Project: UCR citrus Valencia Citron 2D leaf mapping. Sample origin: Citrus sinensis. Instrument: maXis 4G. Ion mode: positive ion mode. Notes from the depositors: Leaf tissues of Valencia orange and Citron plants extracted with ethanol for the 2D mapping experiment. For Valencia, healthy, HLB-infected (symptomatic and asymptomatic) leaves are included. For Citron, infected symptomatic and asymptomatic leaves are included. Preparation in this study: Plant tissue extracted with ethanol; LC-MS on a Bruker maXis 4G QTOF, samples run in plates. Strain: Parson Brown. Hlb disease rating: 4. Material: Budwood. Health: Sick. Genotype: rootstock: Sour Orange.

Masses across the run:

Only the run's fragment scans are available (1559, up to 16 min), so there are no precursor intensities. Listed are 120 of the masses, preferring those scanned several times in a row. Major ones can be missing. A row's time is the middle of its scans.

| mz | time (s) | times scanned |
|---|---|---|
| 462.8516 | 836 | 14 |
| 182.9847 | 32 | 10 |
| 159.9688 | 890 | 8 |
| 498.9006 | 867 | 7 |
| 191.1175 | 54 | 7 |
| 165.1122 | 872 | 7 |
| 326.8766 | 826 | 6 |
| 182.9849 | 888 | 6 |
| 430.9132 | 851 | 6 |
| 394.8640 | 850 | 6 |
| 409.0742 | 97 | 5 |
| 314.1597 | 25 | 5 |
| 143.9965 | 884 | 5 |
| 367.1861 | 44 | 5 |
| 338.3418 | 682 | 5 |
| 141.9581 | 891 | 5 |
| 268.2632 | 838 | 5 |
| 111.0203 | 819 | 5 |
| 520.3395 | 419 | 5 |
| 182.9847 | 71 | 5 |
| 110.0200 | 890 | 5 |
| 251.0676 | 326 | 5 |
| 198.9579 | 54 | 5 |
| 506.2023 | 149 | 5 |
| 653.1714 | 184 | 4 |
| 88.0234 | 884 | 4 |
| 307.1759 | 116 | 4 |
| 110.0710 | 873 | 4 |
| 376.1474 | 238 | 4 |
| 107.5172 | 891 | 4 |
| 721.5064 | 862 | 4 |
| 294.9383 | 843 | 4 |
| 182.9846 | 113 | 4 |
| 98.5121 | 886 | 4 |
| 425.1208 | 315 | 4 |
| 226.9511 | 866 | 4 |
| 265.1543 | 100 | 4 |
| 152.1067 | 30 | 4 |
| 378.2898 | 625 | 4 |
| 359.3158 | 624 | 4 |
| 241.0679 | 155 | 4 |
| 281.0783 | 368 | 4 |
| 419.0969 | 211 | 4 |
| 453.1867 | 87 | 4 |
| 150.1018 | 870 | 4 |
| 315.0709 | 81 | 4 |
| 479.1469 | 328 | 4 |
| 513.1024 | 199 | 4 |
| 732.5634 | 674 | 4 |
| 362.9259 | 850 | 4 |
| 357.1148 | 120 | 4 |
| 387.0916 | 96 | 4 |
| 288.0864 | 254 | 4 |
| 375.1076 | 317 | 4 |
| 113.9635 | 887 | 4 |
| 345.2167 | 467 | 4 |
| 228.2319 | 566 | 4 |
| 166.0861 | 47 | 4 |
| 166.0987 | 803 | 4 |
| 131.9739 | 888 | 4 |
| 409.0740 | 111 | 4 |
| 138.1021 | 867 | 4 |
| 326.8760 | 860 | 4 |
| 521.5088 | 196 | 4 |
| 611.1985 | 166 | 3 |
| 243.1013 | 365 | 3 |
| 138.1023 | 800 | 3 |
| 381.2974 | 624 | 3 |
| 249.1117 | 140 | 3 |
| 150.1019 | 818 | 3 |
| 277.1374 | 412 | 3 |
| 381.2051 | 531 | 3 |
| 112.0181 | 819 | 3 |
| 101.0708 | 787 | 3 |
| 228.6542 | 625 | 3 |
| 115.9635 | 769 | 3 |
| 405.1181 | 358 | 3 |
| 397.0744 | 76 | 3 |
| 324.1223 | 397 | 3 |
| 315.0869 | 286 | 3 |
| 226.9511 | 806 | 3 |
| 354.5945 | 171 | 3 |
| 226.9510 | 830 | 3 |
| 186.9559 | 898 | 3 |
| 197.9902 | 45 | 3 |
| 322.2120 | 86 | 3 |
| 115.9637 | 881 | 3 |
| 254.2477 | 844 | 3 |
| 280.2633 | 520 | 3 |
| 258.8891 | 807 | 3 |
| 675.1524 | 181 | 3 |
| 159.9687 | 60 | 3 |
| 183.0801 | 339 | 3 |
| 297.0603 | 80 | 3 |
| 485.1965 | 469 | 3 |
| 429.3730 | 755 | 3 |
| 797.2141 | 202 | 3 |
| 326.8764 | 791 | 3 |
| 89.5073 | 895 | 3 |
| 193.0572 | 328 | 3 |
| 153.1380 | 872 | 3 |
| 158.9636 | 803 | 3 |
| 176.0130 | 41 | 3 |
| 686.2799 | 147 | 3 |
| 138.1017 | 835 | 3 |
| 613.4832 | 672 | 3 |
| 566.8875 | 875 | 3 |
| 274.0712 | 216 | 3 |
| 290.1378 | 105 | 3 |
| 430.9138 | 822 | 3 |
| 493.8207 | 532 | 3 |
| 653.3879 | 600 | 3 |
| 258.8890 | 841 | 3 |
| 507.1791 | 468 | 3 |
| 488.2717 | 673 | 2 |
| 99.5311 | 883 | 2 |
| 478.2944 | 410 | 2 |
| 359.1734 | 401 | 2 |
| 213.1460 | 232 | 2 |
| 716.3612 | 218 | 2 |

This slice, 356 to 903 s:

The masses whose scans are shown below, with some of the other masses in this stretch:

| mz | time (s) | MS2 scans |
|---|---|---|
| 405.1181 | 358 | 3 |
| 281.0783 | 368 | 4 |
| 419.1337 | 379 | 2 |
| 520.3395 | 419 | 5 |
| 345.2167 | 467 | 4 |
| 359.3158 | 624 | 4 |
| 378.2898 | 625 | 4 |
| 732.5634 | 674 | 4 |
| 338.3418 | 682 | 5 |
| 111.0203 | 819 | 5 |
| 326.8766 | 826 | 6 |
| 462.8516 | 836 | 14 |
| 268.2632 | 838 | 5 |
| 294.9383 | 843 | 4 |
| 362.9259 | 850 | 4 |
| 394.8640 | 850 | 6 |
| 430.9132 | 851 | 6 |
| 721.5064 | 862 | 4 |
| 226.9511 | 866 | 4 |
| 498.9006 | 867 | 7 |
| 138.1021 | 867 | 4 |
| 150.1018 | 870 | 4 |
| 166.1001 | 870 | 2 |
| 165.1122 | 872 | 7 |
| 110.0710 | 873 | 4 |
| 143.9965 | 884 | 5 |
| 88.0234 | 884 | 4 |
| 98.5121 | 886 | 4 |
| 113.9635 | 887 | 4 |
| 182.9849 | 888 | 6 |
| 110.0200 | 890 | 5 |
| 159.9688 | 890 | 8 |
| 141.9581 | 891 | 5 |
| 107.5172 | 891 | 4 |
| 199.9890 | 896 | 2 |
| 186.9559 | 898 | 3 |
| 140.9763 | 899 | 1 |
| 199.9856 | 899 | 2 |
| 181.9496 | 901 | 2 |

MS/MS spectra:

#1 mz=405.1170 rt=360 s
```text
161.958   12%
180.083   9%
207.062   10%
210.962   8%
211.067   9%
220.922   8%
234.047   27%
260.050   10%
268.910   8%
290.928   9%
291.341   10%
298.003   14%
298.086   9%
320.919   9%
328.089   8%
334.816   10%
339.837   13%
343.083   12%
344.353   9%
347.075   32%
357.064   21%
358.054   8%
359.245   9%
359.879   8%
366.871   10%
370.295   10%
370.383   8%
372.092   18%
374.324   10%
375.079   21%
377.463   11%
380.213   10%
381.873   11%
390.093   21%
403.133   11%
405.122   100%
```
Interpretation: Best ion formula, uncertain: C20H21O9+. A better scan would help confirm this.

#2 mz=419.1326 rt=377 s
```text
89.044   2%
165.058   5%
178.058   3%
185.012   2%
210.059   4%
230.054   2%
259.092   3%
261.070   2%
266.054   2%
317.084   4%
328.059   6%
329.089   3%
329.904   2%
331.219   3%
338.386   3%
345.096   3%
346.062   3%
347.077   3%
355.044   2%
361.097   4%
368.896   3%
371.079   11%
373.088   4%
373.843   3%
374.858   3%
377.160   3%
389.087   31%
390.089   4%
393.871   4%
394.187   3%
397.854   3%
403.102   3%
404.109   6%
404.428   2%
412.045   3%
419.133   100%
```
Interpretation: Likely formula C21H22O9 ([M+H]+, ion C21H23O9+). Confidence 0.93. Likely class: Flavonoids.
Peak formulas, by exact mass: m/z 317.084 C13H17O9+ | m/z 329.089 C14H17O9+ loss of C7H6 | m/z 345.096 C18H17O7+ loss of C3H6O2 | m/z 347.077 C17H15O8+ loss of C4H8O | m/z 371.079 C19H15O8+ | m/z 373.088 C19H17O8+ loss of C2H6O | m/z 389.087 C19H17O9+ loss of C2H6 | m/z 403.102 C20H19O9+ loss of CH4 | m/z 419.133 precursor
Structure candidates for C21H22O9 [M+H]+, most likely first: Natsudaidain, COc1ccc(-c2oc3c(OC)c(OC)c(OC)c(OC)c3c(=O)c2O)cc1OC: 11% | 8-Hydroxy-3,5,7,3',4',5'-hexamethoxyflavone, COc1cc(-c2oc3c(O)c(OC)cc(OC)c3c(=O)c2OC)cc(OC)c1OC: 7% | Gardenin A, COc1cc(-c2cc(=O)c3c(O)c(OC)c(OC)c(OC)c3o2)cc(OC)c1OC: 5% | none of these: 77%

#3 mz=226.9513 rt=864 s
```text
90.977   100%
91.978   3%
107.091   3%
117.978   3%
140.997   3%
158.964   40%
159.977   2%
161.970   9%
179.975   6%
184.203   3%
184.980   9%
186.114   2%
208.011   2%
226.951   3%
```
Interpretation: Likely salt cluster ion. Confidence 0.80.

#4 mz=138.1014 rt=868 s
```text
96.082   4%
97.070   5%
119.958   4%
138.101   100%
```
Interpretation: Best ion formula, uncertain: C7H12N3+.

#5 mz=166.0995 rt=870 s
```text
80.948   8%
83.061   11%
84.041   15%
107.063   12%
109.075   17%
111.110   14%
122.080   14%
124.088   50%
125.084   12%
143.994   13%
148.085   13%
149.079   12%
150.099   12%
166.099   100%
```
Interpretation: Formula: undetermined. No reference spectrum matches.

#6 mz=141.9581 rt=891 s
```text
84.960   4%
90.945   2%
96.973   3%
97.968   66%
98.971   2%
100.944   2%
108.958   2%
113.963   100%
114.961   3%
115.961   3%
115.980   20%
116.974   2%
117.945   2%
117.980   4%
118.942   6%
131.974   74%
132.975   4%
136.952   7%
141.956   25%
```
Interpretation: Likely inorganic or metal-containing ion. Confidence 0.80.

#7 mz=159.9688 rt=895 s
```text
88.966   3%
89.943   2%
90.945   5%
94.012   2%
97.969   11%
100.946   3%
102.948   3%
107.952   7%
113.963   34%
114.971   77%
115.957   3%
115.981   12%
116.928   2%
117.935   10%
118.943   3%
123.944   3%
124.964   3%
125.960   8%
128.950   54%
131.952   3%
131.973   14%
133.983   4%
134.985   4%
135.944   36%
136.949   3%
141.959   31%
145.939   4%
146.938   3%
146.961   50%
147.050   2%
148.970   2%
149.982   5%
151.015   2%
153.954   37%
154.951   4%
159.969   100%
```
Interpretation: Likely inorganic or metal-containing ion. Confidence 0.80.

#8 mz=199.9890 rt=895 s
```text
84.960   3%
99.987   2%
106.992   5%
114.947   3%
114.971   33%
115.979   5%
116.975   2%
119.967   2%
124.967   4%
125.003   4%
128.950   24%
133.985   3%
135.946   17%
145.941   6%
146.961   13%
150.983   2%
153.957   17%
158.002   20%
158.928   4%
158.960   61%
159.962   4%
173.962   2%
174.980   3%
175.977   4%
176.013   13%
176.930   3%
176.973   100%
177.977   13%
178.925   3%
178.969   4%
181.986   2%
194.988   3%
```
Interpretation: Likely inorganic or metal-containing ion. Confidence 0.80.

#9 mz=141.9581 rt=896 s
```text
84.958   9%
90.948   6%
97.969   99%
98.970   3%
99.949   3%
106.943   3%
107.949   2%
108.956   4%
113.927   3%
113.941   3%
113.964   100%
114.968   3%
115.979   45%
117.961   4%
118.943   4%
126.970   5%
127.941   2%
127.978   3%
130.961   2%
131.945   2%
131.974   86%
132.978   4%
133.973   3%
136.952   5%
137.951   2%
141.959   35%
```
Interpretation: Likely inorganic or metal-containing ion. Confidence 0.80.

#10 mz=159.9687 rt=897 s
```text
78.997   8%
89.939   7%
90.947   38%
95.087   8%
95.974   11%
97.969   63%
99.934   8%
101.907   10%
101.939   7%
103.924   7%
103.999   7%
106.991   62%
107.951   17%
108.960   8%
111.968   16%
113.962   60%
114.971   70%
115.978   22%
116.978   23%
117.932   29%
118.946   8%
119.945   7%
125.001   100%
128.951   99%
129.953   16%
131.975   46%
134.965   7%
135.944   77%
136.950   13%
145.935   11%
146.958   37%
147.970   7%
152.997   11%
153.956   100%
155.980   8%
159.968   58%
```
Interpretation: Likely inorganic or metal-containing ion. Confidence 0.80.

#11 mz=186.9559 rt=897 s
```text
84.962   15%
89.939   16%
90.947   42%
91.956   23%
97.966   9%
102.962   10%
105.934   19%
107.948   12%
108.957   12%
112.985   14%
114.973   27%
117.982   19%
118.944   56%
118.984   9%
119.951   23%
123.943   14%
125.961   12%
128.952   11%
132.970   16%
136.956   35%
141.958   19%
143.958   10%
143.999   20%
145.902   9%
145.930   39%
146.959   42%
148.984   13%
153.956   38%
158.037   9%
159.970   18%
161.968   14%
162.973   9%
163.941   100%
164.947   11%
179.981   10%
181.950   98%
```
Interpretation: Likely inorganic or metal-containing ion. Confidence 0.80.

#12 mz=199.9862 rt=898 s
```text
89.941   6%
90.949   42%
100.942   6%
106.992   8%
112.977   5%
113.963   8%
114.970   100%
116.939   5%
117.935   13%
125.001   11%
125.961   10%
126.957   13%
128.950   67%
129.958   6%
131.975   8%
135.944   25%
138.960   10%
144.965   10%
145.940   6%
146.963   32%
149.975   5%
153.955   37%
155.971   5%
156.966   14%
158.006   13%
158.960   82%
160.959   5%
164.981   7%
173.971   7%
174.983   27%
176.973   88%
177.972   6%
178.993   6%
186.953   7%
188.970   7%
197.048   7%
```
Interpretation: Likely inorganic or metal-containing ion. Confidence 0.80.

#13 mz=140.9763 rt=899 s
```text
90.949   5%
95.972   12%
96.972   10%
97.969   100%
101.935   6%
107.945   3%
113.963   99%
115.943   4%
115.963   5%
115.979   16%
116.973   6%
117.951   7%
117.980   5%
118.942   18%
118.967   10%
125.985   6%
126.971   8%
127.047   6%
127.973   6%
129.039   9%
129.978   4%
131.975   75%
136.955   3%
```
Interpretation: Likely inorganic or metal-containing ion. Confidence 0.80.

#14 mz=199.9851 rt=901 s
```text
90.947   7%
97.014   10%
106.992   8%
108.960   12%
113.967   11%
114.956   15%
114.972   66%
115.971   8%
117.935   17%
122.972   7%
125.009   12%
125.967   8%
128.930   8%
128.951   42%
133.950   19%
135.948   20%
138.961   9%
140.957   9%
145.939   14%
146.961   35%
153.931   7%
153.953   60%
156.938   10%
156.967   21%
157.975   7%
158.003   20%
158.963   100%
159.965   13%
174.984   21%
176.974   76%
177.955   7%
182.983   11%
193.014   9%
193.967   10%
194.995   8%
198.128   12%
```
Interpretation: Likely inorganic or metal-containing ion. Confidence 0.80.

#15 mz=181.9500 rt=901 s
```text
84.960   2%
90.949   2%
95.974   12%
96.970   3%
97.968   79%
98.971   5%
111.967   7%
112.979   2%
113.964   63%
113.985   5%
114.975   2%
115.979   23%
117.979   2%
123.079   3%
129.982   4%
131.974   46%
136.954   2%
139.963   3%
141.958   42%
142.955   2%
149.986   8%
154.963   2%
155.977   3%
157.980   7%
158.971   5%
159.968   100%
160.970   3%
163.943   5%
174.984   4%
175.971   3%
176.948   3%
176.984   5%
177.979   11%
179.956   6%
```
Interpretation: Likely inorganic or metal-containing ion. Confidence 0.80.

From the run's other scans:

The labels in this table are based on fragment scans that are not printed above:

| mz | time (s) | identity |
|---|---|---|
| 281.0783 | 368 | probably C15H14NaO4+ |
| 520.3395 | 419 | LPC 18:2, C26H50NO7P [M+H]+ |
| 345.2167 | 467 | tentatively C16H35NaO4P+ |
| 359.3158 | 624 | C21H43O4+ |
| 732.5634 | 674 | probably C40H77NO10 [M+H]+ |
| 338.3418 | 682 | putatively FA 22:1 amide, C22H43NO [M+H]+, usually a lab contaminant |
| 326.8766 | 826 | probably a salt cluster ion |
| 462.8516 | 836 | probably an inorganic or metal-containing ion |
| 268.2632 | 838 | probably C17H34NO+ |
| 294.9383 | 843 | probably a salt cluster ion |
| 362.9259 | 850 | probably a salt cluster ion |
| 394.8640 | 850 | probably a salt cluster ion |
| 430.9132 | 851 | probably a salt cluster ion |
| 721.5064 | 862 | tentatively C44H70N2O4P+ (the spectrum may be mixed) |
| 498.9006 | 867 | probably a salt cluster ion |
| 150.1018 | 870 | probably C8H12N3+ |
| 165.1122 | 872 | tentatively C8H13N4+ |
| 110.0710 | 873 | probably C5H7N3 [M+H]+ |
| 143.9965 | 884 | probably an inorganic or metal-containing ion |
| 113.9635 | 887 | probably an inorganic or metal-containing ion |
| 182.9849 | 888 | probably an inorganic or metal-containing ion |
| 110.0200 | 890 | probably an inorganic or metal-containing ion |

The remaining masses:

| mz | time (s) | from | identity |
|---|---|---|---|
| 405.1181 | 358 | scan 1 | tentatively C20H21O9+ |
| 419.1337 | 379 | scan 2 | probably C21H22O9 [M+H]+ |
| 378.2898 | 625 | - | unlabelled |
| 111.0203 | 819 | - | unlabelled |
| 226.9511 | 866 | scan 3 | probably a salt cluster ion |
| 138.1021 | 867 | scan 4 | tentatively C7H12N3+ |
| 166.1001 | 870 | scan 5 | unlabelled |
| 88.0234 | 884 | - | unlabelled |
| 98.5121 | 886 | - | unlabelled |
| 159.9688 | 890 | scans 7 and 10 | probably an inorganic or metal-containing ion |
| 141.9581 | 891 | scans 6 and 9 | probably an inorganic or metal-containing ion |
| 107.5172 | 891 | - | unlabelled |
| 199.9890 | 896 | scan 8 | probably an inorganic or metal-containing ion |
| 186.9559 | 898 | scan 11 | probably an inorganic or metal-containing ion |
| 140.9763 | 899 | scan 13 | probably an inorganic or metal-containing ion |
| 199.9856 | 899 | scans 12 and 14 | probably an inorganic or metal-containing ion |
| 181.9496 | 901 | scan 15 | probably an inorganic or metal-containing ion |